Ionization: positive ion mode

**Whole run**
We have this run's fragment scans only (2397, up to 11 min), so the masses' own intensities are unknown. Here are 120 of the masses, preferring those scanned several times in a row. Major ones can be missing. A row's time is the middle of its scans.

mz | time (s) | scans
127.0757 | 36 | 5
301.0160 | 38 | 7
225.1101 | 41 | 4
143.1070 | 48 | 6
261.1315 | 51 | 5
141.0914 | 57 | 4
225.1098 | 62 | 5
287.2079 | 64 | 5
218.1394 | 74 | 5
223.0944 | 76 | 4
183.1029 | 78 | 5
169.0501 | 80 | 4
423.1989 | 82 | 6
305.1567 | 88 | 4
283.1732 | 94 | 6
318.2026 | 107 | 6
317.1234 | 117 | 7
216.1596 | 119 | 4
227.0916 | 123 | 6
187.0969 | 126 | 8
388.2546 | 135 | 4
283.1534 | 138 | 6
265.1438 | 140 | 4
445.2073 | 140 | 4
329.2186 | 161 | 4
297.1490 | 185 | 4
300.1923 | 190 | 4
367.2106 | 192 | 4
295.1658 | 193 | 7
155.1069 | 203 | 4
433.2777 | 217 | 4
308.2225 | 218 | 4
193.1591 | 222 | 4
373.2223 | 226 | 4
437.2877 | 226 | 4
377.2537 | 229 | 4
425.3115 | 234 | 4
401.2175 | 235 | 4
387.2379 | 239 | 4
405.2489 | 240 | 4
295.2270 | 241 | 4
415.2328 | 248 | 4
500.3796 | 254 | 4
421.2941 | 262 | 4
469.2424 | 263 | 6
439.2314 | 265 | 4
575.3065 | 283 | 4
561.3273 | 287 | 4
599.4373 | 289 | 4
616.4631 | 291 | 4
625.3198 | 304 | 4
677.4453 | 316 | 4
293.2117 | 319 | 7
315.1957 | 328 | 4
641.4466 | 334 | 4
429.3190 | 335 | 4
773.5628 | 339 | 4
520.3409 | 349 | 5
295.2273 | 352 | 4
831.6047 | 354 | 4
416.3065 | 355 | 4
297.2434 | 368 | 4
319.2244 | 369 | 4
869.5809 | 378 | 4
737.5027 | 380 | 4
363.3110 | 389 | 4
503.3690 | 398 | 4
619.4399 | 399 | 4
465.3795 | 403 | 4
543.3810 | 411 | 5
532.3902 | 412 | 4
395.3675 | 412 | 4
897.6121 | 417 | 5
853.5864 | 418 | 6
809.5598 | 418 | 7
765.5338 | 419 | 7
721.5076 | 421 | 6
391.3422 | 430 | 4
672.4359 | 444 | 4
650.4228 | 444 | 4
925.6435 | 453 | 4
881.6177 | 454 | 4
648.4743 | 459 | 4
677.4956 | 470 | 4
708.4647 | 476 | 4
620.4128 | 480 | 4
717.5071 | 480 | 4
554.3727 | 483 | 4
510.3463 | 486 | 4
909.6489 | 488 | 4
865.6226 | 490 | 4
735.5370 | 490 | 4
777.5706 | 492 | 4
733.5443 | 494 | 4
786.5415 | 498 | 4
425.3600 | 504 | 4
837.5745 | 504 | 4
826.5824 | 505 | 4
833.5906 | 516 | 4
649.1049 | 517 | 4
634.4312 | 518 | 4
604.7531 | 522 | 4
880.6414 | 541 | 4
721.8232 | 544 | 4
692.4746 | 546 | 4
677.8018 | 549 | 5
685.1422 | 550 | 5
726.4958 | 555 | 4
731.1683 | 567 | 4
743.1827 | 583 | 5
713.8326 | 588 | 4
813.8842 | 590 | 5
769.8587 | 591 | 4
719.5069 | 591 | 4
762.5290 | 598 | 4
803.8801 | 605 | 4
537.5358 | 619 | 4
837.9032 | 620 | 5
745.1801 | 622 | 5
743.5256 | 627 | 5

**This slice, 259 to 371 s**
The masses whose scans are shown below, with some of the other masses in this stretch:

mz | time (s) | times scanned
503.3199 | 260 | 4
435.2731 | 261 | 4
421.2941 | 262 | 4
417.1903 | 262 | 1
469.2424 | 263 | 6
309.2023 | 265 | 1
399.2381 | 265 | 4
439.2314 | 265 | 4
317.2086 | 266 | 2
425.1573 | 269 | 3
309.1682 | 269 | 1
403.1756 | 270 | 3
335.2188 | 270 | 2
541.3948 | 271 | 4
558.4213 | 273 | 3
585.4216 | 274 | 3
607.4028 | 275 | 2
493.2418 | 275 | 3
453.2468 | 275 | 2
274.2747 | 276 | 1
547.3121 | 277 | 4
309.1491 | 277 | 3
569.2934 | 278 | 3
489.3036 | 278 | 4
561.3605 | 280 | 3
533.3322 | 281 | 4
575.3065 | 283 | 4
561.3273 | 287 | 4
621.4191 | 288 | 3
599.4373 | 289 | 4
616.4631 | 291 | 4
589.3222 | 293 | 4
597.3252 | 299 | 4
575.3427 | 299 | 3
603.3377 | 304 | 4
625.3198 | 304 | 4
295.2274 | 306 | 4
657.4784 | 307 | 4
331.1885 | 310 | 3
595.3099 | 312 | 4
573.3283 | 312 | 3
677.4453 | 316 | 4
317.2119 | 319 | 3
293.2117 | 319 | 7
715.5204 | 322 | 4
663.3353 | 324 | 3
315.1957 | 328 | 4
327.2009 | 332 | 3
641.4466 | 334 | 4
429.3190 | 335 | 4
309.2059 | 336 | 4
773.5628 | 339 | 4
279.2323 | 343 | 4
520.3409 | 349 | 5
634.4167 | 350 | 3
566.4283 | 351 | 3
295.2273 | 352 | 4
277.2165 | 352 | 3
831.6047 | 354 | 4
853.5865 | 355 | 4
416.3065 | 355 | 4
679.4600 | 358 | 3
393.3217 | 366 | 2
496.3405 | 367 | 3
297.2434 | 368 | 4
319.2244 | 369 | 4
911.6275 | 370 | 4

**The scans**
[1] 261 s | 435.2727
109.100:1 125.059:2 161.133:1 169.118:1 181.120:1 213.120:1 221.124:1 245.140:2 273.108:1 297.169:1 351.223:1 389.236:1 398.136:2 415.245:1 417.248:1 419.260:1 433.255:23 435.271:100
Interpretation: Best ion formula, uncertain: C23H40NaO6+. This scan alone may not settle the call.

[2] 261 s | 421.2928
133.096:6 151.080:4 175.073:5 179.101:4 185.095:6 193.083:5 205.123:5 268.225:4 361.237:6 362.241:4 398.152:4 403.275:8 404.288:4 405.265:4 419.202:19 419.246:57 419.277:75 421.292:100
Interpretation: Best ion formula, uncertain: C25H41O5+. This scan alone may not settle the call.

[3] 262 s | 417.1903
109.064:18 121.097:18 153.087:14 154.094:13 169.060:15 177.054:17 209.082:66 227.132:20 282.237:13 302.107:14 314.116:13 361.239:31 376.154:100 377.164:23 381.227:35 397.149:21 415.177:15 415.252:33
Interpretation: Low-mass fragments fit 169.060 C7H9N2O3+, 121.097 C4H13N2O2+.

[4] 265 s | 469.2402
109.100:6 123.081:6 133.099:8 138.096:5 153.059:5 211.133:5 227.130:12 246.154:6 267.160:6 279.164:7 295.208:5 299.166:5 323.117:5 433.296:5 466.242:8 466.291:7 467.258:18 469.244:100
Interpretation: Low-mass fragments fit 109.100 C8H13+.

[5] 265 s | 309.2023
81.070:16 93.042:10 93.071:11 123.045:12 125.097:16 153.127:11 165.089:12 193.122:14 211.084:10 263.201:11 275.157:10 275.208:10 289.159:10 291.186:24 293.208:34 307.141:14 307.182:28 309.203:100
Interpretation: Low-mass fragments fit 81.070 C6H9+.

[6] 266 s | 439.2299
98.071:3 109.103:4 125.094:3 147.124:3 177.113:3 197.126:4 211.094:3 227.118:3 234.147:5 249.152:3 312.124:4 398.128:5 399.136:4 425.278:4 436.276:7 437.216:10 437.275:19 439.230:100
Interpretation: Low-mass fragments fit 147.124 C5H15N4O+, 98.071 C4H8N3+.

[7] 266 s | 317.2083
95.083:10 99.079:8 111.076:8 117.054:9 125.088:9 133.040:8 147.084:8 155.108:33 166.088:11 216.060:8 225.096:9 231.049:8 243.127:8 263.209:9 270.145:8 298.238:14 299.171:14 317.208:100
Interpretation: Best ion formula, uncertain: C18H30NaO3+. This ion alone may not settle the call.

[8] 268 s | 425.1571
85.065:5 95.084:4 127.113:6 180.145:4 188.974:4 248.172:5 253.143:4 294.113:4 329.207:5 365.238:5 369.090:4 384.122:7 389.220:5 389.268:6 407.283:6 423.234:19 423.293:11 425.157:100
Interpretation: Best ion formula, uncertain: C22H26NaO7+.

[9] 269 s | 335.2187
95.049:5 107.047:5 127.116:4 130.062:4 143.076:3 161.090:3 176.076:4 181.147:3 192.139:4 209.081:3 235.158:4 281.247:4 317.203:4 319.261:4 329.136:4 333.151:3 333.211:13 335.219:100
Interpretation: Best ion formula, uncertain: C18H32NaO4+. This scan alone may not settle the call.

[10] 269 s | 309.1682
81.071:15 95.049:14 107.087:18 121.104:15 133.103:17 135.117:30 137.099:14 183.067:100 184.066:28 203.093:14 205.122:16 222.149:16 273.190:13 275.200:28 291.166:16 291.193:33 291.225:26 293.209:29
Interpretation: Best ion formula, uncertain: C17H25O5+. The call may need more than this one scan. Much of the strong signal is not assigned to this ion.

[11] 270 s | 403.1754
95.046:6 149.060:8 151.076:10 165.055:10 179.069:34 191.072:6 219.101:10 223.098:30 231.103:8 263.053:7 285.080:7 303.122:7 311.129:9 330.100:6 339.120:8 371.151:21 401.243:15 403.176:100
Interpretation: Likely formula C22H26O7 ([M+H]+, ion C22H27O7+).

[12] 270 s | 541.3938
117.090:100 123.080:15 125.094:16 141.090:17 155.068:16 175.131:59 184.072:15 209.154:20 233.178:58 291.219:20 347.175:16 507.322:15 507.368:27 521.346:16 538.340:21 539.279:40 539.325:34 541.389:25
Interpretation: Ion formula C27H57O10+; adduct and structure open. This scan alone may not settle the call.

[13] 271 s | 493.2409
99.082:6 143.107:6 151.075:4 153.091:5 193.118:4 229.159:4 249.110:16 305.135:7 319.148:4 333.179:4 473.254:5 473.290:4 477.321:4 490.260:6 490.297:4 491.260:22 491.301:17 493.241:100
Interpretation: Best ion formula, uncertain: C24H38NaO9+. This ion alone may not settle the call.

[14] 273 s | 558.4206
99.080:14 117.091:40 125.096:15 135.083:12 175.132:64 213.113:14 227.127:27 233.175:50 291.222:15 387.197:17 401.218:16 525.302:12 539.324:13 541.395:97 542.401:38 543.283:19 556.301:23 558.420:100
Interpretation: Precursor loses NH3 to 541.395. Best ion formula, uncertain: C27H60NO10+. This scan alone may not settle the call. (p = 0.80).
Candidates for C27H56O10 [M+NH4]+, with the chance of each: PPG (9), CC(O)COC(C)COC(C)COC(C)COC(C)COC(C)COC(C)COC(C)COC(C)CO 12%; none of these 88%

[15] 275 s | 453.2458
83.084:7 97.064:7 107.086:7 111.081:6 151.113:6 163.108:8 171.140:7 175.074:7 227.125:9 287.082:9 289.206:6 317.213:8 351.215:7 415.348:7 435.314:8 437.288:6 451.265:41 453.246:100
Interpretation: Low-mass fragments fit 111.081 C7H11O+.

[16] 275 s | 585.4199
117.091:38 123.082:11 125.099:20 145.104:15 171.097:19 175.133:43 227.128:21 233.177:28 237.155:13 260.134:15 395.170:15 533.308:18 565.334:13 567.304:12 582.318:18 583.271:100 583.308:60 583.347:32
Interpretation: Best ion formula, uncertain: C29H61O11+. This scan alone may not settle the call. Much of the strong signal is not assigned to this ion.

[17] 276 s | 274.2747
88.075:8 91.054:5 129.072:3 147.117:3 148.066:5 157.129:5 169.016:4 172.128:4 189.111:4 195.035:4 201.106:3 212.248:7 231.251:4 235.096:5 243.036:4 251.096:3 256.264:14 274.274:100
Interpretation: Precursor loses H2O to 256.264. Best ion formula, uncertain: C16H36NO2+.

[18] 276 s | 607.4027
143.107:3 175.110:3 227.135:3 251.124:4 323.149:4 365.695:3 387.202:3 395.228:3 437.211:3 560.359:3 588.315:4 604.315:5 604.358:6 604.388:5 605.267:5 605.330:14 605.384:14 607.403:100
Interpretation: Best ion formula, uncertain: C29H60NaO11+. This ion alone may not settle the call.

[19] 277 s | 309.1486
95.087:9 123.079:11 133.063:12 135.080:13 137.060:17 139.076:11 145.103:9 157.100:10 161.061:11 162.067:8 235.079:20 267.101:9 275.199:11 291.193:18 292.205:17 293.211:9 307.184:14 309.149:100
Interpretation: Precursor loses C3H6 to 267.101. Best ion formula, uncertain: C20H21O3+.

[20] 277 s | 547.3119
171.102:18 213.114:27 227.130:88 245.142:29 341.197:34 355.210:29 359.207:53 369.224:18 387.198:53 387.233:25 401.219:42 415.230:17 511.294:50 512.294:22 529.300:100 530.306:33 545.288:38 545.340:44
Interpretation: Precursor loses H2O to 529.300.

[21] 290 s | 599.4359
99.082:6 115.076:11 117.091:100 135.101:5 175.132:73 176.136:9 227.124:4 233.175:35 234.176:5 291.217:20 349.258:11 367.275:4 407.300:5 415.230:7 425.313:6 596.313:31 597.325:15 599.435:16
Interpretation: PPG (10), CC(O)COC(C)COC(C)COC(C)COC(C)COC(C)COC(C)COC(C)COC(C)COC(C)CO or a close isomer (C30H62O11, [M+H]+). (p = 0.96). Likely class: Organooxygen compounds.
Candidates for C30H62O11 [M+H]+, with the chance of each: PPG (10), CC(O)COC(C)COC(C)COC(C)COC(C)COC(C)COC(C)COC(C)COC(C)COC(C)CO 44%; CC(O)COC(C)COC(C)COC(C)COC(C)COCC(C)OCC(C)OCC(C)OCC(C)OCC(C)O 13%; none of these 43%

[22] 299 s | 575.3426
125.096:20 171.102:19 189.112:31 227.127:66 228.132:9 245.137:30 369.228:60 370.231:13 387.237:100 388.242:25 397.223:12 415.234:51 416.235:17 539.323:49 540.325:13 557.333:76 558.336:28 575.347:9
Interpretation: Ion formula C29H51O11+; adduct and structure open. This ion alone may not settle the call. (p = 0.94)

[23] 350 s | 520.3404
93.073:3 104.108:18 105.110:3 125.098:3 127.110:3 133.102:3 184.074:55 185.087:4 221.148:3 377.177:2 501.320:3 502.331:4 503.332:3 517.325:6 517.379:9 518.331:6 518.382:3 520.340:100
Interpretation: Fragments: 184.074 C5H15NO4P+, 104.108 C5H14NO+. lysophosphatidylcholine; LPC 18:2; C26H50NO7P; [M+H]+.

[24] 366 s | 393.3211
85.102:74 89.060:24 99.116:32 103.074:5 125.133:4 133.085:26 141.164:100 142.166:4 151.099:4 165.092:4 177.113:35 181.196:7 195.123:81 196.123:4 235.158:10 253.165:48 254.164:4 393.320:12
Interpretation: Assigned ions: 253.165 C11H25O6+, 195.123 C8H19O5+, 141.164 C10H21+, 85.102 C6H13+. Likely formula C21H44O6 ([M+H]+, ion C21H45O6+). (p = 0.96). Likely class: Organooxygen compounds.
Candidates for C21H44O6 [M+H]+, with the chance of each: CCCCCCCCCCOCC(C)OCCOCCOCCOCCO (in silico) 14%; none of these 86%

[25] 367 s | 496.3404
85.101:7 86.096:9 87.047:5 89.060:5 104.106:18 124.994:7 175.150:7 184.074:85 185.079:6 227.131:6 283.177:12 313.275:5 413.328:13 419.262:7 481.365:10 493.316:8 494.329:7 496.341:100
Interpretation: LPC 16:0, C24H50NO7P, [M+H]+; lysophosphatidylcholine by its class-specific fragments. Branching and the place of the chain on the backbone are not determined.

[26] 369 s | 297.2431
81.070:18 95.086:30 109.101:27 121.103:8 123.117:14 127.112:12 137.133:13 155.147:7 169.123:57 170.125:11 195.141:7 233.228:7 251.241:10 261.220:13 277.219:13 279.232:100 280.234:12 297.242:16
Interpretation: Peaks explained: 279.232 C18H31O2+, 169.123 C10H17O2+, 123.117 C9H15+, 109.101 C8H13+, 95.086 C7H11+, 81.070 C6H9+. Ion formula C18H33O3+; adduct and structure open. (p = 1.00)

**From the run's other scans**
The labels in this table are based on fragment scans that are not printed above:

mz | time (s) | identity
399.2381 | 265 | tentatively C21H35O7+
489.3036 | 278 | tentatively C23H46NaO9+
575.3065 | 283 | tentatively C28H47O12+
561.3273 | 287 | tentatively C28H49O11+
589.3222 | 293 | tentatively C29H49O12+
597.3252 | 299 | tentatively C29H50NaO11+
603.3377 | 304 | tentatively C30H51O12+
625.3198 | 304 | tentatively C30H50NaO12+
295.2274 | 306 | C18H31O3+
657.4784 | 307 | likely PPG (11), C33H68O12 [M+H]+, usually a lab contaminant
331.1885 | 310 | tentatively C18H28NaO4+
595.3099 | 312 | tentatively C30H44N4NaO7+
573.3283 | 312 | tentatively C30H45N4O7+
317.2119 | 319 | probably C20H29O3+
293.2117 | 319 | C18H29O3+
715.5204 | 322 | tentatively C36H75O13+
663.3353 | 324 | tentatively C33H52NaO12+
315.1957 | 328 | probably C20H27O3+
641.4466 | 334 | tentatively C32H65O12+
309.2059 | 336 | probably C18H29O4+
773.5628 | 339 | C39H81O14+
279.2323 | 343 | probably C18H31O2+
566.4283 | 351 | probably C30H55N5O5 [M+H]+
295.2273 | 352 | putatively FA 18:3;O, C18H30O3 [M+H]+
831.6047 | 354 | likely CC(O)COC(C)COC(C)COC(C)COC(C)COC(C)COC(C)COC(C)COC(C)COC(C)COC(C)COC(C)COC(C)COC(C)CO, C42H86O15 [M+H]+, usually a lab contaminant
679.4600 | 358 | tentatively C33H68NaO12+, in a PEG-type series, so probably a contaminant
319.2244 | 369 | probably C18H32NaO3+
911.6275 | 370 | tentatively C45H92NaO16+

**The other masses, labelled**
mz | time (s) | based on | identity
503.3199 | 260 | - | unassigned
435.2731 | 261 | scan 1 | tentatively C23H40NaO6+
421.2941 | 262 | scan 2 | tentatively C25H41O5+
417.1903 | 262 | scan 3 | unassigned
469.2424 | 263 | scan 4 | unassigned
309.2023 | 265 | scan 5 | unassigned
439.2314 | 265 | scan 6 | unassigned
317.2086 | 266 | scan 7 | tentatively C18H30NaO3+
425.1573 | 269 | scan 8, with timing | probably [M+Na]+ of the molecule that gives 403.1756 (C22H26O7)
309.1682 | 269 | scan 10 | tentatively C17H25O5+ (the spectrum may be mixed)
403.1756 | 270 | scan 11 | probably C22H26O7 [M+H]+
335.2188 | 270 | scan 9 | tentatively C18H32NaO4+
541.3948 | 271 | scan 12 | probably C27H57O10+
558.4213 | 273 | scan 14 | tentatively C27H60NO10+
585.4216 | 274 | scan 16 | tentatively C29H61O11+ (the spectrum may be mixed)
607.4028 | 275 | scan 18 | tentatively C29H60NaO11+
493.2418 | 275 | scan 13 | tentatively C24H38NaO9+
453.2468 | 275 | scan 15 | unassigned
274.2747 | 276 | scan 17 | tentatively C16H36NO2+
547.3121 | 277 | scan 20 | unassigned
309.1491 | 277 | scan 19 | tentatively C20H21O3+
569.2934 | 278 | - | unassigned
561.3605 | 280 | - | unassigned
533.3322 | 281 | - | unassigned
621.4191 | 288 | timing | probably [M+Na]+ of the molecule that gives 599.4373 (PPG (10) or an isomer), usually a lab contaminant
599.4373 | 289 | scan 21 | PPG (10) or an isomer, C30H62O11 [M+H]+, usually a lab contaminant
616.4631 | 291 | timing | probably [M+NH4]+ of the molecule that gives 599.4373 (PPG (10) or an isomer), usually a lab contaminant
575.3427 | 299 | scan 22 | probably C29H51O11+
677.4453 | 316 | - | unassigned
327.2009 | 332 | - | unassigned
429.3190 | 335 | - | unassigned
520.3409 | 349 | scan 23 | LPC 18:2, C26H50NO7P [M+H]+
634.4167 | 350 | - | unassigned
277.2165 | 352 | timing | probably [M+H-H2O]+ of the molecule that gives 295.2273 (putatively FA 18:3;O)
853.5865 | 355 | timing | probably [M+Na]+ of the molecule that gives 831.6047 (C42H86O15), usually a lab contaminant
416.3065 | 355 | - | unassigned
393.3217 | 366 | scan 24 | probably C21H44O6 [M+H]+
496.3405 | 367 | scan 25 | LPC 16:0, C24H50NO7P [M+H]+
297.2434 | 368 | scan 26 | C18H33O3+

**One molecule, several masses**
- At 270 s, 2 masses probably come from one molecule, C22H26O7: 403.1756 [M+H]+ and 425.1573 [M+Na]+.
- At 289 s, 3 masses probably come from one molecule, PPG (10) or an isomer (C30H62O11), usually a lab contaminant: 599.4373 [M+H]+, 621.4191 [M+Na]+ and 616.4631 [M+NH4]+.
- At 352 s, 2 masses probably come from one molecule, putatively FA 18:3;O (C18H30O3): 295.2273 [M+H]+ and 277.2165 [M+H-H2O]+.
- At 354 s, 2 masses probably come from one molecule, likely CC(O)COC(C)COC(C)COC(C)COC(C)COC(C)COC(C)COC(C)COC(C)COC(C)COC(C)COC(C)COC(C)COC(C)CO (C42H86O15), usually a lab contaminant: 831.6047 [M+H]+ and 853.5865 [M+Na]+.